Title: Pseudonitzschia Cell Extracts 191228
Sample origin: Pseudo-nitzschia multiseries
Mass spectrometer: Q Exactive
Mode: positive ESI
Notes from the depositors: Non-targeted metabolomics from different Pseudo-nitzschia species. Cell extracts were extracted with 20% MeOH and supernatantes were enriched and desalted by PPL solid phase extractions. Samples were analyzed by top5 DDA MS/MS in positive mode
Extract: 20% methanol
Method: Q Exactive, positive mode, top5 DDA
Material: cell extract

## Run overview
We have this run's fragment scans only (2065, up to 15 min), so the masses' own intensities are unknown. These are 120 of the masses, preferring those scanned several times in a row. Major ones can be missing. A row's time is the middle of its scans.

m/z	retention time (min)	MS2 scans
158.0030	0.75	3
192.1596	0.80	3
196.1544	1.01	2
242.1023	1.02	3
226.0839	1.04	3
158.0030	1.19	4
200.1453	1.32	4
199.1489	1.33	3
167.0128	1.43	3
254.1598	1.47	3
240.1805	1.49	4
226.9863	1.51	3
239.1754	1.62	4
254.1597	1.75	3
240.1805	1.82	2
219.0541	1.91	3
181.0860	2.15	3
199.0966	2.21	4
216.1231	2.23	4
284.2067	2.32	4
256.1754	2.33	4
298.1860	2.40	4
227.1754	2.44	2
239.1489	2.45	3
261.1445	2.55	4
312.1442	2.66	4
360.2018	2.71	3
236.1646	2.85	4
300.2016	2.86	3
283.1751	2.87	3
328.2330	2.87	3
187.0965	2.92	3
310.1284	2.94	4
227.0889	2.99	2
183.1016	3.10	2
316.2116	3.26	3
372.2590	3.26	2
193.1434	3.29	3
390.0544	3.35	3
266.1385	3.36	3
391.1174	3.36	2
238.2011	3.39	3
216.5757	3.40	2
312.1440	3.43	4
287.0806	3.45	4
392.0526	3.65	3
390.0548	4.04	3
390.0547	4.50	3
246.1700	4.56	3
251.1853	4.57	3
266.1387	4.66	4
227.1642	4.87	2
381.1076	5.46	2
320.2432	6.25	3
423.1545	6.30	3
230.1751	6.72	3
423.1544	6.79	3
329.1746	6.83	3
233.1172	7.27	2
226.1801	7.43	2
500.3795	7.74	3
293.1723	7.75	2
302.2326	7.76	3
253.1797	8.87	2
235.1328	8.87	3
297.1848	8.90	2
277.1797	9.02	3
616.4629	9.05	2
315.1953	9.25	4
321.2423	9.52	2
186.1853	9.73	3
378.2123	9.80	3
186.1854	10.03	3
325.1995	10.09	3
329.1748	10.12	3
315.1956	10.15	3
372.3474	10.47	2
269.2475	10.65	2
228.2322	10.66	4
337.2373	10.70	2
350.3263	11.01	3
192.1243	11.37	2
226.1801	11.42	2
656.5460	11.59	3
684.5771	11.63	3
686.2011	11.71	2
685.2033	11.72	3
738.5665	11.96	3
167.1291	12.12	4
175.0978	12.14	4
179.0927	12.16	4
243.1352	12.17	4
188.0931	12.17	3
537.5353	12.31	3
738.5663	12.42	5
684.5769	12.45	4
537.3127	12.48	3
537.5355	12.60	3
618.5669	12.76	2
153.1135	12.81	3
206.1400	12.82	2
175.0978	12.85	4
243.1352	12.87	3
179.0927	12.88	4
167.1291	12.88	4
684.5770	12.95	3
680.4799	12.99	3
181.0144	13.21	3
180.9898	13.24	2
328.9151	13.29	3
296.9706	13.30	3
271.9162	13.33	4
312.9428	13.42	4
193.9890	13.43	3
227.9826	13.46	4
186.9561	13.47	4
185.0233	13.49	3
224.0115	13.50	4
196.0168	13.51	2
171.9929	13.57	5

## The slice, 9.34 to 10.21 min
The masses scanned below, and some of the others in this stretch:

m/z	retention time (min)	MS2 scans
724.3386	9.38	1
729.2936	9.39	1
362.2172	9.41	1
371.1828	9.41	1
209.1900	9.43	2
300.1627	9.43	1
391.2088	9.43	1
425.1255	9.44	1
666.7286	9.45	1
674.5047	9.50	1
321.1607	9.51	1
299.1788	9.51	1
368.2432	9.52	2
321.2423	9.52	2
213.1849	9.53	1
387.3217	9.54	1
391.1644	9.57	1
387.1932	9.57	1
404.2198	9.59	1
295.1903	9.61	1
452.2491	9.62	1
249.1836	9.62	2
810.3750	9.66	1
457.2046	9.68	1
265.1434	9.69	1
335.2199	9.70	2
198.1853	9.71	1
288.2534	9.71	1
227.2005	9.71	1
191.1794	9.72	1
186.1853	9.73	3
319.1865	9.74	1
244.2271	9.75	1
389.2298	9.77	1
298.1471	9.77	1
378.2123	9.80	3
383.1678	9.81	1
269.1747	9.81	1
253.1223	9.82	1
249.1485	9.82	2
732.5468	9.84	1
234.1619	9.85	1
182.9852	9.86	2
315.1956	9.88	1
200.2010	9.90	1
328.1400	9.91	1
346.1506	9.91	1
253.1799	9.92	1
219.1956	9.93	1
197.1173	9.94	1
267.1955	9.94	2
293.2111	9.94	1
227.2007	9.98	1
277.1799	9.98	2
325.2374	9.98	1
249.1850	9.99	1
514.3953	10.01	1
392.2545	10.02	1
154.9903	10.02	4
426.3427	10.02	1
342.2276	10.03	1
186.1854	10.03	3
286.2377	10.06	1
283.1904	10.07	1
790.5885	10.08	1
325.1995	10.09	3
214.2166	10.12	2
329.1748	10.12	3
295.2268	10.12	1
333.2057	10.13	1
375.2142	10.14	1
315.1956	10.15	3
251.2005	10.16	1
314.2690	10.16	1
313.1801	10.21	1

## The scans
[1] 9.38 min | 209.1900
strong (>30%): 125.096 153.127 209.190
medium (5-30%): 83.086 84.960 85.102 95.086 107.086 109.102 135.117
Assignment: The ion is C14H25O+. Confidence 1.00.
Assigned peaks:
83.086 C6H11+
85.102 C6H13+
95.086 C7H11+
107.086 C8H11+
109.102 C8H13+
125.096 C8H13O+
135.117 C10H15+
153.127 C10H17O+
209.190 C14H25O+ (precursor)

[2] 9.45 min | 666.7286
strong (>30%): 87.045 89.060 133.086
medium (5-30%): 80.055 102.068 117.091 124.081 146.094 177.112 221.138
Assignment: Small ions: 133.086 C6H13O3+, 117.091 C6H13O2+, 89.060 C4H9O2+, 87.045 C4H7O2+. Possible markers: 133.086 (polyethylene glycol unit), 89.060 (polyethylene glycol unit).

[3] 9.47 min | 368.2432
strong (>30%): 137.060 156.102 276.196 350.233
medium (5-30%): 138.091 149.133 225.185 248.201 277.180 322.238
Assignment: Ion C20H34NO5+, likely [M+H]+ of C20H33NO5; structure open. Confidence 0.80.
Assigned peaks:
137.060 C8H9O2+
138.091 C8H12NO+
149.133 C11H17+
156.102 C8H14NO2+
225.185 C14H25O2+
248.201 C16H26NO+
276.196 C17H26NO2+
277.180 C17H25O3+
322.238 C19H32NO3+
350.233 C20H32NO4+

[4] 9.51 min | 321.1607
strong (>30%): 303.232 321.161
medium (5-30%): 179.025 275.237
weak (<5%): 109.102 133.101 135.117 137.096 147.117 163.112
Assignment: The ion is C15H26N2NaO2S+. Another ion of the same compound would help confirm this.

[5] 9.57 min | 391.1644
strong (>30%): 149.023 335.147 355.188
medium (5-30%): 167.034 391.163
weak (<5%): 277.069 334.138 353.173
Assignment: Ion C20H29ClNaO4+, likely [M+Na]+ of C20H29ClO4; structure open. Confidence 0.95.
Assigned peaks:
149.023 C8H5O3+
167.034 C8H7O4+
355.188 C20H28NaO4+
391.163 C20H29ClNaO4+ (precursor)

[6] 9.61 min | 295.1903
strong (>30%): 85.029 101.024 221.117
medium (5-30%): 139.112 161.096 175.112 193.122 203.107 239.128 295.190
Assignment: Ion C17H27O4+, likely [M+H]+ of C17H26O4; structure open. Confidence 0.87.
Assigned peaks:
85.029 C4H5O2+
101.024 C4H5O3+
139.112 C9H15O+
161.096 C11H13O+
175.112 C12H15O+
193.122 C12H17O2+
221.117 C13H17O3+
239.128 C13H19O4+
295.190 C17H27O4+ (precursor)

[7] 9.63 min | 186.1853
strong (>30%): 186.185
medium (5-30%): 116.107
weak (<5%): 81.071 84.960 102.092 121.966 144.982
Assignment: Ion C11H24NO+, likely [M+H]+ of C11H23NO; structure open. Confidence 0.98.
Structure candidates for C11H23NO [M+H]+, most likely first:
4-methyl-N-(2-methylbutyl)pentanamide, CCC(C)CNC(=O)CCC(C)C 18%
CCC(C)CNC(=O)C(C)C(C)C (in silico) 7%
N-[(2S)-2-methylbutyl]hexanamide, CCCCCC(=O)NCC(C)CC 3%
something else 72%
Assigned peaks:
116.107 C6H14NO+
186.185 C11H24NO+ (precursor)

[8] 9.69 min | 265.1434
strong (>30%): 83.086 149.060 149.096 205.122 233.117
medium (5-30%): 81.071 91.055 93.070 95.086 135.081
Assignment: Ion C15H21O4+, likely [M+H]+ of C15H20O4; structure open. Confidence 0.95.
Assigned peaks:
81.071 C6H9+
83.086 C6H11+
91.055 C7H7+
93.070 C7H9+
95.086 C7H11+
135.081 C9H11O+
149.060 C9H9O2+
149.096 C10H13O+
205.122 C13H17O2+
233.117 C14H17O3+

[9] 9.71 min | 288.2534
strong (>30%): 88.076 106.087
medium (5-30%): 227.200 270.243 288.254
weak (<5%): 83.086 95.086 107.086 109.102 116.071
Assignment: Level 2: Lauryl diethanolamide | C16H33NO3 | [M+H]+ | CCCCCCCCCCCC(=O)N(CCO)CCO Branching and double-bond position are not determined by this spectrum.
Assigned peaks:
83.086 C6H11+
88.076 C4H10NO+
95.086 C7H11+
106.087 C4H12NO2+
109.102 C8H13+
227.200 C14H27O2+
270.243 C16H32NO2+
288.254 C16H34NO3+ (precursor)

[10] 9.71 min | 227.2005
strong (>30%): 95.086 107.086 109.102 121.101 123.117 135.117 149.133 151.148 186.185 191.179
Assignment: The ion is C14H27O2+. Confidence 1.00.
Assigned peaks:
95.086 C7H11+
107.086 C8H11+
109.102 C8H13+
121.101 C9H13+
123.117 C9H15+
149.133 C11H17+
151.148 C11H19+
191.179 C14H23+

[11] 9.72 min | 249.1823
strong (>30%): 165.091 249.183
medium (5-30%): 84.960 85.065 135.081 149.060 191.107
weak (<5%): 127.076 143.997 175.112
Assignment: The ion is C14H26NaO2+. Another ion of the same compound would help confirm this.

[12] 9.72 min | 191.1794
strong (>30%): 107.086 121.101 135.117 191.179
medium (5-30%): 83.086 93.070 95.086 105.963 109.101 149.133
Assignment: The ion is C14H23+. Confidence 1.00.
Assigned peaks:
83.086 C6H11+
93.070 C7H9+
95.086 C7H11+
107.086 C8H11+
109.101 C8H13+
121.101 C9H13+
135.117 C10H15+
149.133 C11H17+
191.179 C14H23+ (precursor)

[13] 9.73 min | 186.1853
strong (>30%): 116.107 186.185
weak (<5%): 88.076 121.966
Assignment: Ion C11H24NO+, likely [M+H]+ of C11H23NO; structure open. Confidence 0.97.
Structure candidates for C11H23NO [M+H]+, most likely first:
4-methyl-N-(2-methylbutyl)pentanamide, CCC(C)CNC(=O)CCC(C)C 18%
CCC(C)CNC(=O)C(C)C(C)C (in silico) 7%
N-[(2S)-2-methylbutyl]hexanamide, CCCCCC(=O)NCC(C)CC 3%
something else 72%
Assigned peaks:
116.107 C6H14NO+
186.185 C11H24NO+ (precursor)

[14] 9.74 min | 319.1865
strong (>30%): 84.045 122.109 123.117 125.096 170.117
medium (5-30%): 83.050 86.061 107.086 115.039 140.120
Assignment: Tentative formulas, best first: C14H27N2O6+ 0.87; C15H31N2OS2+ 0.13. Top candidate: [M+H]+ of C14H26N2O6. Under C14H27N2O6+: assigned product ions: 170.117 C9H16NO2+, 125.096 C8H13O+, 123.117 C9H15+, 115.039 C5H7O3+, 107.086 C8H11+, 86.061 C4H8NO+, 84.045 C4H6NO+, 83.050 C5H7O+.

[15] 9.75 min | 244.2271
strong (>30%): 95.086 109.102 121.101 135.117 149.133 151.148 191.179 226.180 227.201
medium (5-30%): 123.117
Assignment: Ion C14H30NO2+, likely [M+NH4]+ of C14H26O2; structure open. Confidence 0.94.
Assigned peaks:
95.086 C7H11+
109.102 C8H13+
121.101 C9H13+
123.117 C9H15+
149.133 C11H17+
151.148 C11H19+
191.179 C14H23+
227.201 C14H27O2+

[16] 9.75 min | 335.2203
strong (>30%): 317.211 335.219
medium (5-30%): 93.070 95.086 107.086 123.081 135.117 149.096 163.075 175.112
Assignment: Losses from the precursor: H2O to 317.211. Small ions: 135.117 C10H15+, 123.081 C8H11O+, 107.086 C8H11+, 95.086 C7H11+, 93.070 C7H9+.

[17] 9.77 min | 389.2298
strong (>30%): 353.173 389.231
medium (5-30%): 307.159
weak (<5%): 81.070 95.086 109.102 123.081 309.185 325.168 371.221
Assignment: Best ion formula, uncertain: C21H34NaO5+. Another ion of the same compound would help confirm this.

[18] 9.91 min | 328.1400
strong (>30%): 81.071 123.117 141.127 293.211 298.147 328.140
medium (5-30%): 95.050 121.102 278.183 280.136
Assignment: Best ion formula, uncertain: C16H26NO2S2+. Another ion of the same compound would help confirm this. Confidence 0.79.
Assigned peaks:
81.071 C6H9+
95.050 C6H7O+
121.102 C9H13+
123.117 C9H15+
141.127 C9H17O+
280.136 C15H22NO2S+
328.140 C16H26NO2S2+ (precursor)

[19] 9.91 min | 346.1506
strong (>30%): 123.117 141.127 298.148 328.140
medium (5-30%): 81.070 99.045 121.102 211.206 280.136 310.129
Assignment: Ion C16H28NO3S2+, likely [M+H]+ of C16H27NO3S2; structure open. Confidence 0.73.
Assigned peaks:
81.070 C6H9+
99.045 C5H7O2+
121.102 C9H13+
123.117 C9H15+
141.127 C9H17O+
211.206 C14H27O+
298.148 C15H24NO3S+
328.140 C16H26NO2S2+

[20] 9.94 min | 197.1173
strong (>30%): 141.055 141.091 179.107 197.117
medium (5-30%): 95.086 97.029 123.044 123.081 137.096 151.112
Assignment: The ion is C11H17O3+. Confidence 1.00.
Assigned peaks:
95.086 C7H11+
97.029 C5H5O2+
123.044 C7H7O2+
123.081 C8H11O+
137.096 C9H13O+
141.055 C7H9O3+
141.091 C8H13O2+
151.112 C10H15O+
179.107 C11H15O2+
197.117 C11H17O3+ (precursor)

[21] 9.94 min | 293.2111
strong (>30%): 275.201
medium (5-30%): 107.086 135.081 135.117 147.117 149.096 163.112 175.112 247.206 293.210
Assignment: The ion is C18H29O3+. Confidence 1.00.
Assigned peaks:
107.086 C8H11+
135.081 C9H11O+
135.117 C10H15+
147.117 C11H15+
149.096 C10H13O+
163.112 C11H15O+
175.112 C12H15O+
247.206 C17H27O+
275.201 C18H27O2+
293.210 C18H29O3+ (precursor)

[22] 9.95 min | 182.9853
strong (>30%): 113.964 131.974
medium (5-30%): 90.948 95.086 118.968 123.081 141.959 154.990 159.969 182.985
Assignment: Reads as inorganic or metal-containing ion. A better scan would help confirm this. Confidence 0.78.

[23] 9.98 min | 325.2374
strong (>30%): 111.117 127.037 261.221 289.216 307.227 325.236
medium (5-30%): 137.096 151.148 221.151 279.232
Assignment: Ion C19H33O4+, likely [M+H]+ of C19H32O4; structure open. Confidence 0.86.
Assigned peaks:
111.117 C8H15+
137.096 C9H13O+
151.148 C11H19+
261.221 C18H29O+
279.232 C18H31O2+
289.216 C19H29O2+
307.227 C19H31O3+
325.236 C19H33O4+ (precursor)

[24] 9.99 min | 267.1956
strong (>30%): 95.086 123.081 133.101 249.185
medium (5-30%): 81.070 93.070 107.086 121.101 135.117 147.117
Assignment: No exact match. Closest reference: FA 18:2;O3 ([M+H-2H2O]+ 293.2111), shifted by -26.0157 (-C2H2). Ion formula C16H27O3+. The scaffold is a hypothesis.
Assigned peaks:
81.070 C6H9+
93.070 C7H9+
95.086 C7H11+
107.086 C8H11+
121.101 C9H13+
123.081 C8H11O+
133.101 C10H13+
135.117 C10H15+
147.117 C11H15+
249.185 C16H25O2+

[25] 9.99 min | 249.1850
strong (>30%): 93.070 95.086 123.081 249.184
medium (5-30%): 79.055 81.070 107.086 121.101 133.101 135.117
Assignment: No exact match. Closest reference: FA 18:4;O ([M+H-H2O]+ 275.2006), shifted by -26.0157 (-C2H2). That gives C16H25O2+. The link is tentative.
Assigned peaks:
79.055 C6H7+
81.070 C6H9+
93.070 C7H9+
95.086 C7H11+
107.086 C8H11+
121.101 C9H13+
123.081 C8H11O+
133.101 C10H13+
135.117 C10H15+
249.184 C16H25O2+ (precursor)

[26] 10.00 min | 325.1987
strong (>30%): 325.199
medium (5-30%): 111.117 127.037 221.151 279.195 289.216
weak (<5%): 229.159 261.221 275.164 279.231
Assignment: Small ions: 111.117 C8H15+.

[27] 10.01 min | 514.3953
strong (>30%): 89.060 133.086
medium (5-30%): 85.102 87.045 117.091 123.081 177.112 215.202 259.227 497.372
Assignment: [M+NH4]+ of C25H52O9; best candidate, uncertain: CCCCCCCCCOCCOCCOCCOCCOCCOCCOCCOCCO. Confidence 0.62.
Structure candidates for C25H52O9 [M+NH4]+, most likely first:
CCCCCCCCCOCCOCCOCCOCCOCCOCCOCCOCCO 62%
something else 38%
Assigned peaks:
85.102 C6H13+
87.045 C4H7O2+
89.060 C4H9O2+
117.091 C6H13O2+
123.081 C8H11O+
133.086 C6H13O3+
177.112 C8H17O4+
215.202 C13H27O2+
259.227 C15H31O3+

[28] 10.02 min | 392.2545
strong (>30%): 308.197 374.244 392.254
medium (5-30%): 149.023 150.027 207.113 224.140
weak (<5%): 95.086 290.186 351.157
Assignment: Ion C21H34N3O4+, likely [M+H]+ of C21H33N3O4; structure open. Confidence 0.95. Likely class: Benzene and substituted derivatives.
Structure candidates for C21H33N3O4 [M+H]+, most likely first:
CC(C)(C)C(=O)Nc1cc(NC(=O)C(C)(C)C)c(O)c(NC(=O)C(C)(C)C)c1 (in silico) 4%
CC(C)CC(=O)Nc1cc(NC(=O)CC(C)C)c(O)c(NC(=O)CC(C)C)c1 (in silico) 4%
CCCCC(=O)Nc1cc(NC(=O)CCCC)c(O)c(NC(=O)CCCC)c1 (in silico) 3%
something else 89%
Assigned peaks:
149.023 C8H5O3+
207.113 C11H15N2O2+
224.140 C11H18N3O2+
308.197 C16H26N3O3+
374.244 C21H32N3O3+
392.254 C21H34N3O4+ (precursor)

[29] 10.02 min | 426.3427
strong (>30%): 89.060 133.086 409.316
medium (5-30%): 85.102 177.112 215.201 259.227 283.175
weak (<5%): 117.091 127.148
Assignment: [M+NH4]+ of C21H44O7; best candidate, uncertain: CCCCCCCCCOCCOCCOCCOCCOCCOCCO. Confidence 0.66. Likely class: Organooxygen compounds.
Structure candidates for C21H44O7 [M+NH4]+, most likely first:
CCCCCCCCCOCCOCCOCCOCCOCCOCCO 66%
something else 34%
Assigned peaks:
85.102 C6H13+
89.060 C4H9O2+
133.086 C6H13O3+
177.112 C8H17O4+
215.201 C13H27O2+
283.175 C12H27O7+
409.316 C21H45O7+

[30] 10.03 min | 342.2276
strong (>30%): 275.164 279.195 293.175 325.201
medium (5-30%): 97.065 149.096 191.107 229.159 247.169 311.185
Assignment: Ion C18H32NO5+, likely [M+NH4]+ of C18H28O5; structure open. Confidence 0.97.
Assigned peaks:
97.065 C6H9O+
149.096 C10H13O+
229.159 C16H21O+
247.169 C16H23O2+
275.164 C17H23O3+
279.195 C17H27O3+
311.185 C17H27O5+
325.201 C18H29O5+

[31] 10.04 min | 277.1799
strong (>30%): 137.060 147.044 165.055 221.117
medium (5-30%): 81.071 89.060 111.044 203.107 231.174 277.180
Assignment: The ion is C17H25O3+. Confidence 1.00.
Assigned peaks:
81.071 C6H9+
111.044 C6H7O2+
137.060 C8H9O2+
147.044 C9H7O2+
165.055 C9H9O3+
203.107 C13H15O2+
221.117 C13H17O3+
231.174 C16H23O+
277.180 C17H25O3+ (precursor)

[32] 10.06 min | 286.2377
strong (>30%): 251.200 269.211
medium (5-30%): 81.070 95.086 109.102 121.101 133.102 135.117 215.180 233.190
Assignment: The ion is C16H32NO3+. Confidence 1.00.
Assigned peaks:
81.070 C6H9+
95.086 C7H11+
109.102 C8H13+
121.101 C9H13+
133.102 C10H13+
135.117 C10H15+
215.180 C16H23+
233.190 C16H25O+
251.200 C16H27O2+
269.211 C16H29O3+

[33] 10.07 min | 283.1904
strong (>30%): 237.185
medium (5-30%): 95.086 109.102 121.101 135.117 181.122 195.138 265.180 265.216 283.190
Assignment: Ion C16H27O4+, likely [M+H]+ of C16H26O4; structure open. Confidence 0.93.
Assigned peaks:
95.086 C7H11+
109.102 C8H13+
121.101 C9H13+
135.117 C10H15+
181.122 C11H17O2+
195.138 C12H19O2+
237.185 C15H25O2+
265.180 C16H25O3+
283.190 C16H27O4+ (precursor)

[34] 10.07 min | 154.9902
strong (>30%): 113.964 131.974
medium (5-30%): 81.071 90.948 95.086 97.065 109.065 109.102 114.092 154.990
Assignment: Probably not a sample metabolite as such: iron adduct ion, FeC4H7N2O+. Confidence 0.92.

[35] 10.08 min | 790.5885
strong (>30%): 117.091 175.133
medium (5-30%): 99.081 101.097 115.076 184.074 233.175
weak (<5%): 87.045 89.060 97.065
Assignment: [M+NH4]+ of C39H80O14, probably CC(O)COC(C)COC(C)COC(C)COC(C)COC(C)COC(C)COC(C)COC(C)COC(C)COC(C)COC(C)COC(C)CO. Confidence 0.75.
Structure candidates for C39H80O14 [M+NH4]+, most likely first:
CC(O)COC(C)COC(C)COC(C)COC(C)COC(C)COC(C)COC(C)COC(C)COC(C)COC(C)COC(C)COC(C)CO 75%
something else 25%
Assigned peaks:
99.081 C6H11O+
101.097 C6H13O+
115.076 C6H11O2+
117.091 C6H13O2+
175.133 C9H19O3+
233.175 C12H25O4+

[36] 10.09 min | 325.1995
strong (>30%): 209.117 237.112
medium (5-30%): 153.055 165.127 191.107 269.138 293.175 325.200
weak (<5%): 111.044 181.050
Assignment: Ion C18H29O5+, likely [M+H]+ of C18H28O5; structure open. Confidence 0.84.
Assigned peaks:
111.044 C6H7O2+
153.055 C8H9O3+
165.127 C11H17O+
181.050 C9H9O4+
191.107 C12H15O2+
209.117 C12H17O3+
237.112 C13H17O4+
269.138 C14H21O5+
293.175 C17H25O4+
325.200 C18H29O5+ (precursor)

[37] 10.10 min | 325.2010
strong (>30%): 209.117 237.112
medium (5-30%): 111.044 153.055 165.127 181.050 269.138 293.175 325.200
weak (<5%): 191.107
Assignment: Ion C18H29O5+, likely [M+H]+ of C18H28O5; structure open. Confidence 0.84.
Assigned peaks:
111.044 C6H7O2+
153.055 C8H9O3+
165.127 C11H17O+
181.050 C9H9O4+
191.107 C12H15O2+
209.117 C12H17O3+
237.112 C13H17O4+
269.138 C14H21O5+
325.200 C18H29O5+ (precursor)

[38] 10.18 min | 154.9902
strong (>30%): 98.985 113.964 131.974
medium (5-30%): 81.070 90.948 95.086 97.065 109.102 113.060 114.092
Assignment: Reads as inorganic or metal-containing ion. Confidence 0.80.

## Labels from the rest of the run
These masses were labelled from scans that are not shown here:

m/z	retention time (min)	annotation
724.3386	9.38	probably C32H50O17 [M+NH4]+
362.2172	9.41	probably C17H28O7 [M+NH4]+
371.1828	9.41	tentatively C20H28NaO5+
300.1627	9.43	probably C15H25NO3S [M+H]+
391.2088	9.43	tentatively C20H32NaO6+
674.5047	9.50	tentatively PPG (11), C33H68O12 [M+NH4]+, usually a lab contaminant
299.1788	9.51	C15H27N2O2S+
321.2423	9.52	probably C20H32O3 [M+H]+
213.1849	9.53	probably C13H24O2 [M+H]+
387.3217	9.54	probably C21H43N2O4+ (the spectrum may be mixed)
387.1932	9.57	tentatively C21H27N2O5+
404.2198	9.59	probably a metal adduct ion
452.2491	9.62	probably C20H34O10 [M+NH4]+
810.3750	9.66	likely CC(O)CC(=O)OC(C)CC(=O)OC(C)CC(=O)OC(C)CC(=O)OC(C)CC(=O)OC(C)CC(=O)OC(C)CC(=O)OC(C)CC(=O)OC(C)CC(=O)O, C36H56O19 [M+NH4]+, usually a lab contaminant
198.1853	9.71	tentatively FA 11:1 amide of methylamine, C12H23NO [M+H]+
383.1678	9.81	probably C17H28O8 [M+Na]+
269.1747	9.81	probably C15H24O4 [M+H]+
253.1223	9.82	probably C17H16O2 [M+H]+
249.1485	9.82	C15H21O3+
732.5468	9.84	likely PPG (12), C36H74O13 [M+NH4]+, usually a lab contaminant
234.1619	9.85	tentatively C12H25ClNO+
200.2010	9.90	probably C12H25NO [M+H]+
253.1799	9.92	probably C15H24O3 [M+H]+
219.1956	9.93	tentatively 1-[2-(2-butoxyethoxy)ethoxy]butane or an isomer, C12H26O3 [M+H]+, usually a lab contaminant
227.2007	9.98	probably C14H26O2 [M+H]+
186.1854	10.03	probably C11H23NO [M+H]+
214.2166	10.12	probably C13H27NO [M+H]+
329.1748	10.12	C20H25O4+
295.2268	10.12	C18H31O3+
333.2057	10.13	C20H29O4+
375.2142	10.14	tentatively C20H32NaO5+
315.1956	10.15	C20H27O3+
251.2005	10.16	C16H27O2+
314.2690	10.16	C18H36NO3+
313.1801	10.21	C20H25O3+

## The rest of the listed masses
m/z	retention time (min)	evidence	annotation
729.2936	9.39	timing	probably [M+Na]+ of the molecule that gives 724.3386 (C32H50O17)
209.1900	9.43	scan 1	C14H25O+
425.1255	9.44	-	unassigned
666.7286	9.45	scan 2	unassigned
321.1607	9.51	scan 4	probably C15H26N2NaO2S+
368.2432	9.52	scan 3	probably C20H33NO5 [M+H]+
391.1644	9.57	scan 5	probably C20H29ClO4 [M+Na]+
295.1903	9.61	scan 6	probably C17H26O4 [M+H]+
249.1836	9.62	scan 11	probably C14H26NaO2+
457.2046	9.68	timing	probably [M+Na]+ of the molecule that gives 452.2491 (C20H34O10)
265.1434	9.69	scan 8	probably C15H20O4 [M+H]+
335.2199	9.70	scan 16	unassigned
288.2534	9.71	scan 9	putatively Lauryl diethanolamide or an isomer, C16H33NO3 [M+H]+, usually a lab contaminant
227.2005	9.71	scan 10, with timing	probably [M+H]+ of the molecule that gives 244.2271 (C14H26O2)
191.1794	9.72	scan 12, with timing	probably [M+H-2H2O]+ of the molecule that gives 244.2271 (C14H26O2)
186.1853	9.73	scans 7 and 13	probably C11H23NO [M+H]+
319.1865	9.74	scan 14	unassigned
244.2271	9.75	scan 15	probably C14H26O2 [M+NH4]+
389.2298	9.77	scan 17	tentatively C21H34NaO5+
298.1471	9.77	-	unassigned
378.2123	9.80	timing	probably [M+NH4]+ of the molecule that gives 383.1678 (C17H28O8)
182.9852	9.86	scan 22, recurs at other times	probably an inorganic or metal-containing ion (perhaps background, or a peak's tail)
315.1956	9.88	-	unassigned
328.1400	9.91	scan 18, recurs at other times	tentatively C16H26NO2S2+ (perhaps background, or a peak's tail)
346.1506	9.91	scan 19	probably C16H27NO3S2 [M+H]+
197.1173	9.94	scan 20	C11H17O3+
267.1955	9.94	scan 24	C16H27O3+
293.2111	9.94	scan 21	C18H29O3+
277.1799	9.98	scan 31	C17H25O3+
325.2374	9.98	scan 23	probably C19H32O4 [M+H]+
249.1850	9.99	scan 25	C16H25O2+
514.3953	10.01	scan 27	tentatively CCCCCCCCCOCCOCCOCCOCCOCCOCCOCCOCCO, C25H52O9 [M+NH4]+, usually a lab contaminant
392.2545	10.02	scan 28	probably C21H33N3O4 [M+H]+
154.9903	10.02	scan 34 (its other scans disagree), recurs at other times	probably an iron adduct ion (perhaps background, or a peak's tail)
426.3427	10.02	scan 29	tentatively CCCCCCCCCOCCOCCOCCOCCOCCOCCO, C21H44O7 [M+NH4]+, usually a lab contaminant
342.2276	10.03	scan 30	probably C18H28O5 [M+NH4]+
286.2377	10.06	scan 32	C16H32NO3+
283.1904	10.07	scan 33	probably C16H26O4 [M+H]+
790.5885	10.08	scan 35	likely CC(O)COC(C)COC(C)COC(C)COC(C)COC(C)COC(C)COC(C)COC(C)COC(C)COC(C)COC(C)COC(C)CO, C39H80O14 [M+NH4]+, usually a lab contaminant
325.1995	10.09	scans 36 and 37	probably C18H28O5 [M+H]+

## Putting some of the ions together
- At 9.38 min, 2 masses probably come from one molecule, C32H50O17: 724.3386 [M+NH4]+ and 729.2936 [M+Na]+.
- At 9.62 min, 2 masses probably come from one molecule, C20H34O10: 452.2491 [M+NH4]+ and 457.2046 [M+Na]+.
- At 9.75 min, 3 masses probably come from one molecule, C14H26O2: 244.2271 [M+NH4]+, 227.2005 [M+H]+ and 191.1794 [M+H-2H2O]+.
- At 9.81 min, 2 masses probably come from one molecule, C17H28O8: 383.1678 [M+Na]+ and 378.2123 [M+NH4]+.